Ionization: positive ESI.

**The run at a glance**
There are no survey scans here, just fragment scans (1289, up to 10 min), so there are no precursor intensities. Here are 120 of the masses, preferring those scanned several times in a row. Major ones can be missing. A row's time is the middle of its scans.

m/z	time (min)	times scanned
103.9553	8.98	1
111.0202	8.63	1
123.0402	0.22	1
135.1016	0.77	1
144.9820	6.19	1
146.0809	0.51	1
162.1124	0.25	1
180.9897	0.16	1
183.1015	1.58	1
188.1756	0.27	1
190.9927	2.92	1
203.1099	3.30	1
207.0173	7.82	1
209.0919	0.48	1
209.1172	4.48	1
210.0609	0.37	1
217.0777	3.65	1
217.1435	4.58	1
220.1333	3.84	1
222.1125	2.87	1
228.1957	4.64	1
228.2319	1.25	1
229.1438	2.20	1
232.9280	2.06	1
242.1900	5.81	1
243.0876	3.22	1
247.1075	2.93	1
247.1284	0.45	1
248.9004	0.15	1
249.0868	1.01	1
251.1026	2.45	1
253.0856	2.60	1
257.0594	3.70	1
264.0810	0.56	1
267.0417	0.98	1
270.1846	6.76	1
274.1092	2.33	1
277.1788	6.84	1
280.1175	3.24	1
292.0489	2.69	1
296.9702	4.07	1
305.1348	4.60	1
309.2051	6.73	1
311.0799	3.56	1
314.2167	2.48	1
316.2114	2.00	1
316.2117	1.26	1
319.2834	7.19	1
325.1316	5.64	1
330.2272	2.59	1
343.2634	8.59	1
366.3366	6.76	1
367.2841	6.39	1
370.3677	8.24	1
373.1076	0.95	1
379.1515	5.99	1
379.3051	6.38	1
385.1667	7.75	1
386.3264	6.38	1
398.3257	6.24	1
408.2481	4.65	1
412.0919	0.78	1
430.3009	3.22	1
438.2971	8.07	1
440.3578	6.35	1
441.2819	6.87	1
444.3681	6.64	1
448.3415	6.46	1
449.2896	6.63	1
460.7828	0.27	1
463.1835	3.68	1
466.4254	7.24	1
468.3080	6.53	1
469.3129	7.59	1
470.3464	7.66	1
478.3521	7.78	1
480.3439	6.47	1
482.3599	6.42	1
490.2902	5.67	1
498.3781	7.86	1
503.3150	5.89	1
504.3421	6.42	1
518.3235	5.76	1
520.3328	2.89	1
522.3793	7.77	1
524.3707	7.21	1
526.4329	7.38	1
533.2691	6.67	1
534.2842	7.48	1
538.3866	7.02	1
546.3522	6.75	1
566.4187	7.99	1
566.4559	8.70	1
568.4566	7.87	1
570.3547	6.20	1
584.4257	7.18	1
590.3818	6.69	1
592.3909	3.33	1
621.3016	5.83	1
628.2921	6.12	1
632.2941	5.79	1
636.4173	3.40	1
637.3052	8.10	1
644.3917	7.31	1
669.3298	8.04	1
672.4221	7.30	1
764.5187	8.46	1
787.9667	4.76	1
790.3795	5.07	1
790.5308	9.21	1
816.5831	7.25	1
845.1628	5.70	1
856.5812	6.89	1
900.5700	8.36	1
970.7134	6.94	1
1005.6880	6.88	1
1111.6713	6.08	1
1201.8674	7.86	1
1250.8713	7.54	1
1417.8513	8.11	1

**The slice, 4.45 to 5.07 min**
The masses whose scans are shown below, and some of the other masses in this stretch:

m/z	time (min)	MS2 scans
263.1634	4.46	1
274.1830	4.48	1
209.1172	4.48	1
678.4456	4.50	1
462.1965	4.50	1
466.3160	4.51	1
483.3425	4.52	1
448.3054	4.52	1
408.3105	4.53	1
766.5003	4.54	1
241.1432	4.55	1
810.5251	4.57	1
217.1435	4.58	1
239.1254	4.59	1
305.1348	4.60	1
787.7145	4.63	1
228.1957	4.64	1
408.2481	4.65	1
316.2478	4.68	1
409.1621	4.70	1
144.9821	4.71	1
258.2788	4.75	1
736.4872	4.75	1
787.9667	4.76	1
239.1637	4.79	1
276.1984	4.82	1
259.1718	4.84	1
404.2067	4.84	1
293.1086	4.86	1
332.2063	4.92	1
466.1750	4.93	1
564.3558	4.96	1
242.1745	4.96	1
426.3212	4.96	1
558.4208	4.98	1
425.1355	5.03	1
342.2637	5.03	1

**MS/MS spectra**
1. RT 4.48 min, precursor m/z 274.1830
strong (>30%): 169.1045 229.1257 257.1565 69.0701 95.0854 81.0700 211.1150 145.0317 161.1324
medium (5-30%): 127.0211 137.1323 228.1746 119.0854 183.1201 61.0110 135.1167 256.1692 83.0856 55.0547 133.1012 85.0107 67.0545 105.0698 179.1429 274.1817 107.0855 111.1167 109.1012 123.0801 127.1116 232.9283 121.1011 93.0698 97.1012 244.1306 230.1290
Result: Composition C14H28NO2S+; not identified further.
Fragment ions:
m/z 274.1817 precursor
m/z 257.1565 C14H25O2S+ (NH3 lost)
m/z 229.1257 C12H21O2S+ (C2H7N lost)
m/z 211.1150 C12H19OS+
m/z 183.1201 C11H19S+ (C3H9NO2 lost)
m/z 179.1429 C12H19O+
m/z 169.1045 C10H17S+ (C4H11NO2 lost)
m/z 161.1324 C12H17+
m/z 145.0317 C6H9O2S+ (C8H19N lost)
m/z 137.1323 C10H17+ (C4H11NO2S lost)
m/z 135.1167 C10H15+
m/z 133.1012 C10H13+
m/z 127.1116 C8H15O+ (C6H13NOS lost)
m/z 127.0211 C6H7OS+
m/z 123.0801 C8H11O+
m/z 121.1011 C9H13+
m/z 119.0854 C9H11+
m/z 111.1167 C8H15+ (C6H13NO2S lost)
m/z 109.1012 C8H13+ (C6H15NO2S lost)
m/z 107.0855 C8H11+
m/z 105.0698 C8H9+
m/z 97.1012 C7H13+ (C7H15NO2S lost)
m/z 95.0854 C7H11+ (C7H17NO2S lost)
m/z 93.0698 C7H9+
m/z 85.0107 C4H5S+ (C10H23NO2 lost)
m/z 83.0856 C6H11+ (C8H17NO2S lost)
m/z 81.0700 C6H9+ (C8H19NO2S lost)
m/z 69.0701 C5H9+
m/z 67.0545 C5H7+
m/z 61.0110 C2H5S+
m/z 55.0547 C4H7+

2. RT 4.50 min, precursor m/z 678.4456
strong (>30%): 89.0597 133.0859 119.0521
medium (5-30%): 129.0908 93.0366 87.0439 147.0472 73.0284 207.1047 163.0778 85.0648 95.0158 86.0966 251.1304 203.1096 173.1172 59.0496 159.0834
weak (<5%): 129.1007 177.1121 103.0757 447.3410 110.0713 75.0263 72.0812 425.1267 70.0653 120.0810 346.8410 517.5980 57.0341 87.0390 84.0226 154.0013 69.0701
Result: Small ions: 173.1172 C9H17O3+, 133.0859 C6H13O3+, 129.0908 C7H13O2+, 89.0597 C4H9O2+, 87.0439 C4H7O2+, 86.0966 C5H12N+, 85.0648 C5H9O+, 73.0284 C3H5O2+, 59.0496 C3H7O+. Commonly read as 133.0859 (polyethylene glycol unit), 89.0597 (polyethylene glycol unit), though other structures fit.

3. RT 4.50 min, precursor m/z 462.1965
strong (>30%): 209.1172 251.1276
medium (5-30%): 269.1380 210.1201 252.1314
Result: Likely formula C20H28O11 ([M+NH4]+, ion C20H32NO11+).
Fragment ions:
m/z 269.1380 C14H21O5+ (C6H11NO6 lost)
m/z 251.1276 C14H19O4+
m/z 209.1172 C12H17O3+

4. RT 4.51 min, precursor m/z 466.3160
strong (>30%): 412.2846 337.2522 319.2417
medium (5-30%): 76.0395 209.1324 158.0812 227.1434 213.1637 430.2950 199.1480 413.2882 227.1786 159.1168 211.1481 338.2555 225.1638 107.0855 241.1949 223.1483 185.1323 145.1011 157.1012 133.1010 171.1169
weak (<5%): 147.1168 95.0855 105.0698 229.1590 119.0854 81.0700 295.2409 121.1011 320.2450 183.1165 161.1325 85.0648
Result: C26H43NO6, seen as [M+H]+. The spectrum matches glycocholic acid, CC(CCC(=O)NCC(=O)O)C1CCC2C3C(O)CC4CC(O)CCC4(C)C3CC(O)C12C (MSI level 2).
Fragment ions:
m/z 430.2950 C26H40NO4+ (2 H2O lost)
m/z 412.2846 C26H38NO3+ (3 H2O lost)
m/z 337.2522 C24H33O+
m/z 319.2417 C24H31+
m/z 241.1949 C18H25+
m/z 227.1786 C17H23+
m/z 227.1434 C16H19O+
m/z 225.1638 C17H21+
m/z 223.1483 C17H19+
m/z 213.1637 C16H21+
m/z 211.1481 C16H19+
m/z 209.1324 C16H17+
m/z 199.1480 C15H19+
m/z 185.1323 C14H17+
m/z 183.1165 C14H15+
m/z 171.1169 C13H15+
m/z 161.1325 C12H17+
m/z 159.1168 C12H15+
m/z 158.0812 C7H12NO3+ (piece *C(C)CCC(=O)NCC(=O)O)
m/z 157.1012 C12H13+
m/z 147.1168 C11H15+
m/z 145.1011 C11H13+
m/z 133.1010 C10H13+
m/z 121.1011 C9H13+
m/z 119.0854 C9H11+
m/z 107.0855 C8H11+
m/z 105.0698 C8H9+
m/z 95.0855 C7H11+
m/z 85.0648 C5H9O+
m/z 81.0700 C6H9+
m/z 76.0395 C2H6NO2+

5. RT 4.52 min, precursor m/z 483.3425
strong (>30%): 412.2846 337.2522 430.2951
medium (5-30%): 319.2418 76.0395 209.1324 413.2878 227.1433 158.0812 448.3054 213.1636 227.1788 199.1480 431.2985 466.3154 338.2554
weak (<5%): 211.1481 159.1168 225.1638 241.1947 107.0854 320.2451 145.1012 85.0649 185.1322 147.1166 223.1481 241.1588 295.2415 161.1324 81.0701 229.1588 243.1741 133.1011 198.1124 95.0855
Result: Comes out with scan 4, and the two masses fit one molecule, C26H43NO6, as [M+H]+ there and [M+NH4]+ here. Level 2: glycocholic acid | C26H43NO6 | [M+NH4]+ | CC(CCC(=O)NCC(=O)O)C1CCC2C3C(O)CC4CC(O)CCC4(C)C3CC(O)C12C.
Fragment ions:
m/z 430.2951 C26H40NO4+ (2 H2O + NH3 lost)
m/z 412.2846 C26H38NO3+
m/z 337.2522 C24H33O+
m/z 319.2418 C24H31+
m/z 243.1741 C17H23O+
m/z 241.1947 C18H25+
m/z 241.1588 C17H21O+
m/z 229.1588 C16H21O+
m/z 227.1788 C17H23+
m/z 227.1433 C16H19O+
m/z 225.1638 C17H21+
m/z 223.1481 C17H19+
m/z 213.1636 C16H21+
m/z 211.1481 C16H19+
m/z 209.1324 C16H17+
m/z 199.1480 C15H19+
m/z 198.1124 C10H16NO3+
m/z 185.1322 C14H17+
m/z 161.1324 C12H17+
m/z 159.1168 C12H15+
m/z 158.0812 C7H12NO3+ (piece *C(C)CCC(=O)NCC(=O)O)
m/z 147.1166 C11H15+
m/z 145.1012 C11H13+
m/z 133.1011 C10H13+
m/z 107.0854 C8H11+
m/z 95.0855 C7H11+
m/z 85.0649 C5H9O+
m/z 81.0701 C6H9+
m/z 76.0395 C2H6NO2+

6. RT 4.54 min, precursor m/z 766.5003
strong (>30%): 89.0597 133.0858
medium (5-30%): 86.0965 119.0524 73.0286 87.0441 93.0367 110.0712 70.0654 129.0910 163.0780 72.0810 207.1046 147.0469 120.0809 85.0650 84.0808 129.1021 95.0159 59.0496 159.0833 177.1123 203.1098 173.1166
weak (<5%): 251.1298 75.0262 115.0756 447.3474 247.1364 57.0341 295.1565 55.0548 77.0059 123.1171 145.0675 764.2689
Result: Small ions: 133.0858 C6H13O3+, 129.1021 C6H13N2O+, 129.0910 C7H13O2+, 120.0809 C8H10N+, 110.0712 C5H8N3+, 89.0597 C4H9O2+, 87.0441 C4H7O2+, 86.0965 C5H12N+, 85.0650 C5H9O+, 84.0808 C5H10N+, 73.0286 C3H5O2+, 72.0810 C4H10N+, 70.0654 C4H8N+, 59.0496 C3H7O+. Commonly read as 133.0858 (polyethylene glycol unit), 110.0712 (histidine immonium), 89.0597 (polyethylene glycol unit), though other structures fit.

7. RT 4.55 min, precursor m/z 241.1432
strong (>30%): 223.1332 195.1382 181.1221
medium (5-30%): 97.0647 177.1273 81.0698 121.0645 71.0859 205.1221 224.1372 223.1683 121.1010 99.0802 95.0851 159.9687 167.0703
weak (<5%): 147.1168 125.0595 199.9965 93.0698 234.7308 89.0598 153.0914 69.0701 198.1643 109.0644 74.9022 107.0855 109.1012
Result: Likely formula C13H20O4 ([M+H]+, ion C13H21O4+).
Fragment ions:
m/z 223.1332 C13H19O3+ (H2O lost)
m/z 205.1221 C13H17O2+ (2 H2O lost)
m/z 195.1382 C12H19O2+ (CH2O2 lost)
m/z 181.1221 C11H17O2+ (C2H4O2 lost)
m/z 177.1273 C12H17O+ (CH2O2 + H2O lost)
m/z 167.0703 C9H11O3+ (C4H10O lost)
m/z 147.1168 C11H15+ (C2H6O4 lost)
m/z 125.0595 C7H9O2+ (C6H12O2 lost)
m/z 121.1010 C9H13+ (C4H8O4 lost)
m/z 121.0645 C8H9O+ (C5H12O3 lost)
m/z 99.0802 C6H11O+ (C7H10O3 lost)
m/z 97.0647 C6H9O+ (C7H12O3 lost)
m/z 95.0851 C7H11+ (C6H10O4 lost)
m/z 81.0698 C6H9+ (C7H12O4 lost)
m/z 71.0859 C5H11+ (C8H10O4 lost)

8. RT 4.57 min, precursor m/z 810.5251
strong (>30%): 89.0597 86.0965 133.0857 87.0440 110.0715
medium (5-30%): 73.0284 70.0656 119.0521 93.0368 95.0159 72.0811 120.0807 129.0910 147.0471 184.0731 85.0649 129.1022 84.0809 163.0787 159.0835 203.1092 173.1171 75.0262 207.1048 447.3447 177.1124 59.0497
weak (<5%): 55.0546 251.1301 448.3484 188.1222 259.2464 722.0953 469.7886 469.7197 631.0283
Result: Small ions: 173.1171 C9H17O3+, 133.0857 C6H13O3+, 129.1022 C6H13N2O+, 129.0910 C7H13O2+, 120.0807 C8H10N+, 110.0715 C5H8N3+, 89.0597 C4H9O2+, 87.0440 C4H7O2+, 86.0965 C5H12N+, 85.0649 C5H9O+, 84.0809 C5H10N+, 73.0284 C3H5O2+, 72.0811 C4H10N+, 70.0656 C4H8N+, 59.0497 C3H7O+. Commonly read as 133.0857 (polyethylene glycol unit), 120.0807 (phenylalanine immonium), 110.0715 (histidine immonium), though other structures fit.

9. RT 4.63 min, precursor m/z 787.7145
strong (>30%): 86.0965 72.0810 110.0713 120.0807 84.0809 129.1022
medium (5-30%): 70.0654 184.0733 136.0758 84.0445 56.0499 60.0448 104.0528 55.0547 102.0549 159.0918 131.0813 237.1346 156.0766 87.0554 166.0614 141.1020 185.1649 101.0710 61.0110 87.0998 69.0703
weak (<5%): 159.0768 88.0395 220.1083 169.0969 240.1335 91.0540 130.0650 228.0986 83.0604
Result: Small ions: 159.0918 C10H11N2+, 156.0766 C6H10N3O2+, 141.1020 C7H13N2O+, 136.0758 C8H10NO+, 131.0813 C5H11N2O2+, 129.1022 C6H13N2O+, 120.0807 C8H10N+, 110.0713 C5H8N3+, 102.0549 C4H8NO2+, 101.0710 C4H9N2O+, 87.0554 C3H7N2O+, 86.0965 C5H12N+, 84.0809 C5H10N+, 84.0445 C4H6NO+, 72.0810 C4H10N+, 70.0654 C4H8N+, 69.0703 C5H9+, 60.0448 C2H6NO+, 56.0499 C3H6N+, 55.0547 C4H7+. Commonly read as 136.0758 (tyrosine immonium), 120.0807 (phenylalanine immonium), 110.0713 (histidine immonium), though other structures fit.

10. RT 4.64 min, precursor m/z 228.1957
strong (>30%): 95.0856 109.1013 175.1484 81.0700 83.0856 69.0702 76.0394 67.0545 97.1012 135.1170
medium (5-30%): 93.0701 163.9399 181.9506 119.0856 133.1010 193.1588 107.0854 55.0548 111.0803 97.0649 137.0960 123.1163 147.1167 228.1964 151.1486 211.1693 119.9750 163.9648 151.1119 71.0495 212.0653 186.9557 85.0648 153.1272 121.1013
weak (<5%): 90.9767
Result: Composition C13H26NO2+; not identified further.
Fragment ions:
m/z 228.1964 precursor
m/z 211.1693 C13H23O2+ (NH3 lost)
m/z 193.1588 C13H21O+ (H2O + NH3 lost)
m/z 175.1484 C13H19+ (2 H2O + NH3 lost)
m/z 153.1272 C10H17O+ (C3H9NO lost)
m/z 151.1486 C11H19+ (C2H7NO2 lost)
m/z 151.1119 C10H15O+
m/z 147.1167 C11H15+
m/z 135.1170 C10H15+
m/z 133.1010 C10H13+
m/z 123.1163 C9H15+ (C4H11NO2 lost)
m/z 121.1013 C9H13+
m/z 119.0856 C9H11+
m/z 111.0803 C7H11O+ (C6H15NO lost)
m/z 109.1013 C8H13+ (C5H13NO2 lost)
m/z 107.0854 C8H11+
m/z 97.1012 C7H13+ (C6H13NO2 lost)
m/z 97.0649 C6H9O+ (C7H17NO lost)
m/z 95.0856 C7H11+ (C6H15NO2 lost)
m/z 93.0701 C7H9+
m/z 85.0648 C5H9O+ (C8H17NO lost)
m/z 83.0856 C6H11+ (C7H15NO2 lost)
m/z 81.0700 C6H9+ (C7H17NO2 lost)
m/z 76.0394 C2H6NO2+ (C11H20 lost)
m/z 71.0495 C4H7O+ (C9H19NO lost)
m/z 69.0702 C5H9+ (C8H17NO2 lost)
m/z 67.0545 C5H7+ (C8H19NO2 lost)
m/z 55.0548 C4H7+ (C9H19NO2 lost)

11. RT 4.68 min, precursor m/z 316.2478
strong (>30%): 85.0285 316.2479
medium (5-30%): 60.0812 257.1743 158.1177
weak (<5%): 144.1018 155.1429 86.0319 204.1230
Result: [M+H]+ of CAR 10:0, C17H33NO4; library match, given at the level the spectrum supports.
Fragment ions:
m/z 316.2479 precursor
m/z 257.1743 C14H25O4+ (C3H9N lost)
m/z 155.1429 C10H19O+ (C7H15NO3 lost)
m/z 144.1018 C7H14NO2+ (C10H20O2 lost)
m/z 85.0285 C4H5O2+
m/z 60.0812 C3H10N+

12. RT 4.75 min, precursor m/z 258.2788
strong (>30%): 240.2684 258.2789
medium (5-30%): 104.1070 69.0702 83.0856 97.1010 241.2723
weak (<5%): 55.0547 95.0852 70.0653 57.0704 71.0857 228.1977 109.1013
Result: Likely formula C16H35NO ([M+H]+, ion C16H36NO+).
Possible structures for C16H35NO [M+H]+ (probability):
1-aminohexadecan-2-ol, CCCCCCCCCCCCCCC(O)CN, p=22%
CCCCCCCCCCCCC(O)CCCN (in silico), p=3%
something else, p=75%
Fragment ions:
m/z 258.2789 precursor
m/z 240.2684 C16H34N+ (H2O lost)
m/z 104.1070 C5H14NO+ (C11H22 lost)
m/z 97.1010 C7H13+
m/z 83.0856 C6H11+
m/z 69.0702 C5H9+
m/z 55.0547 C4H7+

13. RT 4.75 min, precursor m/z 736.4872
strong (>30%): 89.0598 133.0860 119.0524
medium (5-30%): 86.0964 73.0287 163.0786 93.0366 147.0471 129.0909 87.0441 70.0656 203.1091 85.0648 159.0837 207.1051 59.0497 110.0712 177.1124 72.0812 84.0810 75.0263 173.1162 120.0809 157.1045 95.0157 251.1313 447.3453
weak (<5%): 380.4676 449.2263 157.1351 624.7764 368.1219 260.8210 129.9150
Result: Small ions: 133.0860 C6H13O3+, 129.0909 C7H13O2+, 120.0809 C8H10N+, 110.0712 C5H8N3+, 89.0598 C4H9O2+, 87.0441 C4H7O2+, 86.0964 C5H12N+, 85.0648 C5H9O+, 84.0810 C5H10N+, 73.0287 C3H5O2+, 72.0812 C4H10N+, 70.0656 C4H8N+, 59.0497 C3H7O+. Commonly read as 133.0860 (polyethylene glycol unit), 89.0598 (polyethylene glycol unit), 86.0964 (leucine or isoleucine immonium), though other structures fit.

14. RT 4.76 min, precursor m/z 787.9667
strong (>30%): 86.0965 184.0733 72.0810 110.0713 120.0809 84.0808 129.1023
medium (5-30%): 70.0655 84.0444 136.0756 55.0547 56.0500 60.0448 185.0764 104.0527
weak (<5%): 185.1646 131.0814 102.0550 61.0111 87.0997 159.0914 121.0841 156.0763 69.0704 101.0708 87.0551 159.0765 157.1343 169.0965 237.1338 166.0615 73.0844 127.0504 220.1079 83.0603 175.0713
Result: Small ions: 136.0756 C8H10NO+, 129.1023 C6H13N2O+, 120.0809 C8H10N+, 110.0713 C5H8N3+, 86.0965 C5H12N+, 84.0808 C5H10N+, 84.0444 C4H6NO+, 72.0810 C4H10N+, 70.0655 C4H8N+, 60.0448 C2H6NO+, 56.0500 C3H6N+, 55.0547 C4H7+. Commonly read as 136.0756 (tyrosine immonium), 120.0809 (phenylalanine immonium), 110.0713 (histidine immonium), though other structures fit.

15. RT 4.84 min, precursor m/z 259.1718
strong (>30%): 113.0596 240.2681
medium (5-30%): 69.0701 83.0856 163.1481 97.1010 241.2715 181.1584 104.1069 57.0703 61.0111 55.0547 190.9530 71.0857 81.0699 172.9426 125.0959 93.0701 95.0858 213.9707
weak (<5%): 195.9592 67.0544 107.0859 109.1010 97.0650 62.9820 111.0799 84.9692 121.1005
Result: Small ions: 125.0959 C8H13O+, 113.0596 C6H9O2+, 97.1010 C7H13+, 95.0858 C7H11+, 83.0856 C6H11+, 81.0699 C6H9+, 71.0857 C5H11+, 69.0701 C5H9+, 57.0703 C4H9+, 55.0547 C4H7+.

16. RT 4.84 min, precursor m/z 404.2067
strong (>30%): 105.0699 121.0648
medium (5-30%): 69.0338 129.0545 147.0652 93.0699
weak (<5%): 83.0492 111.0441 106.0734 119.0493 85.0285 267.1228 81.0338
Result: Likely formula C22H26O6 ([M+NH4]+, ion C22H30NO6+).
Possible structures for C22H26O6 [M+NH4]+ (probability):
Cc1ccc(C2OC3COC(c4ccc(C)cc4)OC3C(C(O)CO)O2)cc1, p=47%
Cc1ccc(C2OCC(C(O)C(O)C3COC(c4ccc(C)cc4)O3)O2)cc1, p=9%
Cc1ccccc1C1OC2COC(c3ccccc3C)OC2C(C(O)CO)O1, p=4%
Cc1ccc(C2OCC(C3OC(c4ccc(C)cc4)OC3C(O)CO)O2)cc1, p=3%
something else, p=37%
Fragment ions:
m/z 147.0652 C6H11O4+
m/z 129.0545 C6H9O3+
m/z 121.0648 C8H9O+
m/z 105.0699 C8H9+
m/z 93.0699 C7H9+
m/z 83.0492 C5H7O+
m/z 69.0338 C4H5O+

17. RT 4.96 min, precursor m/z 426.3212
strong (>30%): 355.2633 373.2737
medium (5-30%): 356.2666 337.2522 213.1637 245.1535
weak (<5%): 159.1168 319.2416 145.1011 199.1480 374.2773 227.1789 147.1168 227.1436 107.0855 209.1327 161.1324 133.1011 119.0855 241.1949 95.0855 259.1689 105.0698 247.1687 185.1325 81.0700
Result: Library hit: cholic acid; C24H40O5; [M+NH4]+; CC(CCC(=O)O)C1CCC2C3C(O)CC4CC(O)CCC4(C)C3CC(O)C12C.
Fragment ions:
m/z 373.2737 C24H37O3+ (2 H2O + NH3 lost)
m/z 355.2633 C24H35O2+
m/z 337.2522 C24H33O+
m/z 227.1789 C17H23+
m/z 227.1436 C16H19O+
m/z 213.1637 C16H21+
m/z 209.1327 C16H17+
m/z 199.1480 C15H19+
m/z 185.1325 C14H17+
m/z 161.1324 C12H17+
m/z 159.1168 C12H15+
m/z 147.1168 C11H15+
m/z 145.1011 C11H13+
m/z 133.1011 C10H13+
m/z 119.0855 C9H11+
m/z 107.0855 C8H11+
m/z 105.0698 C8H9+
m/z 95.0855 C7H11+
m/z 81.0700 C6H9+

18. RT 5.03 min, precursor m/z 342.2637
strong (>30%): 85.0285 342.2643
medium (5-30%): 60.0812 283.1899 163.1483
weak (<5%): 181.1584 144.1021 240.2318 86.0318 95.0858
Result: Level 3: CAR 12:1 | C19H35NO4 | [M+H]+.
Fragment ions:
m/z 342.2643 precursor
m/z 283.1899 C16H27O4+ (C3H9N lost)
m/z 181.1584 C12H21O+ (C7H15NO3 lost)
m/z 163.1483 C12H19+ (C7H17NO4 lost)
m/z 85.0285 C4H5O2+
m/z 60.0812 C3H10N+

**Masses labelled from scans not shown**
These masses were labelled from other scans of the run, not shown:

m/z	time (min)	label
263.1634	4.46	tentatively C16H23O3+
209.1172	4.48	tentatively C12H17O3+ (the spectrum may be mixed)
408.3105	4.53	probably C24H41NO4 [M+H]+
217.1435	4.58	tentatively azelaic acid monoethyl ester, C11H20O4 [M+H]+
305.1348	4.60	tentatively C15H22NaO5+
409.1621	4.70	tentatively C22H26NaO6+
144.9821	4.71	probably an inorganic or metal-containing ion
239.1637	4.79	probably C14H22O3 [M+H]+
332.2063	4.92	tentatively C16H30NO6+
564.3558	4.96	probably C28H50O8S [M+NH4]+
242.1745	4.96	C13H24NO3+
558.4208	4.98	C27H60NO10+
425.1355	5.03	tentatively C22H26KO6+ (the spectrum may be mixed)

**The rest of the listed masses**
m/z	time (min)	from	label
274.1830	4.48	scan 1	C14H28NO2S+
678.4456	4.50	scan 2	not assigned
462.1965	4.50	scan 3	probably C20H28O11 [M+NH4]+
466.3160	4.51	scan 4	putatively glycocholic acid, C26H43NO6 [M+H]+
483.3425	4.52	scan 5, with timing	probably [M+NH4]+ of the molecule that gives 466.3160 (putatively glycocholic acid)
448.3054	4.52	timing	probably [M+H-H2O]+ of the molecule that gives 466.3160 (putatively glycocholic acid)
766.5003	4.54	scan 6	not assigned
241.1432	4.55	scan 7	probably C13H20O4 [M+H]+
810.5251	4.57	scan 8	not assigned
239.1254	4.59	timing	probably [M+Na]+ of the molecule that gives 217.1435 (tentatively azelaic acid monoethyl ester)
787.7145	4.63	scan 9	not assigned
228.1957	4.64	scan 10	C13H26NO2+
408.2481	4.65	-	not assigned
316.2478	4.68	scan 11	putatively CAR 10:0, C17H33NO4 [M+H]+
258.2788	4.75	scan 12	probably C16H35NO [M+H]+
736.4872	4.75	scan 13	not assigned
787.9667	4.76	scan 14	not assigned
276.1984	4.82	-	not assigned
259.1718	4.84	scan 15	not assigned
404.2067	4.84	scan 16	probably C22H26O6 [M+NH4]+
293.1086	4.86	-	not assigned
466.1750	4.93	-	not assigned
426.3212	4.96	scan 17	putatively cholic acid, C24H40O5 [M+NH4]+
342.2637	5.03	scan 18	CAR 12:1, C19H35NO4 [M+H]+

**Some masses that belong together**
- At 4.51 min, 3 masses probably come from one molecule, putatively glycocholic acid (C26H43NO6): 466.3160 [M+H]+, 483.3425 [M+NH4]+ and 448.3054 [M+H-H2O]+.
- At 4.58 min, 2 masses probably come from one molecule, tentatively azelaic acid monoethyl ester (C11H20O4): 217.1435 [M+H]+ and 239.1254 [M+Na]+.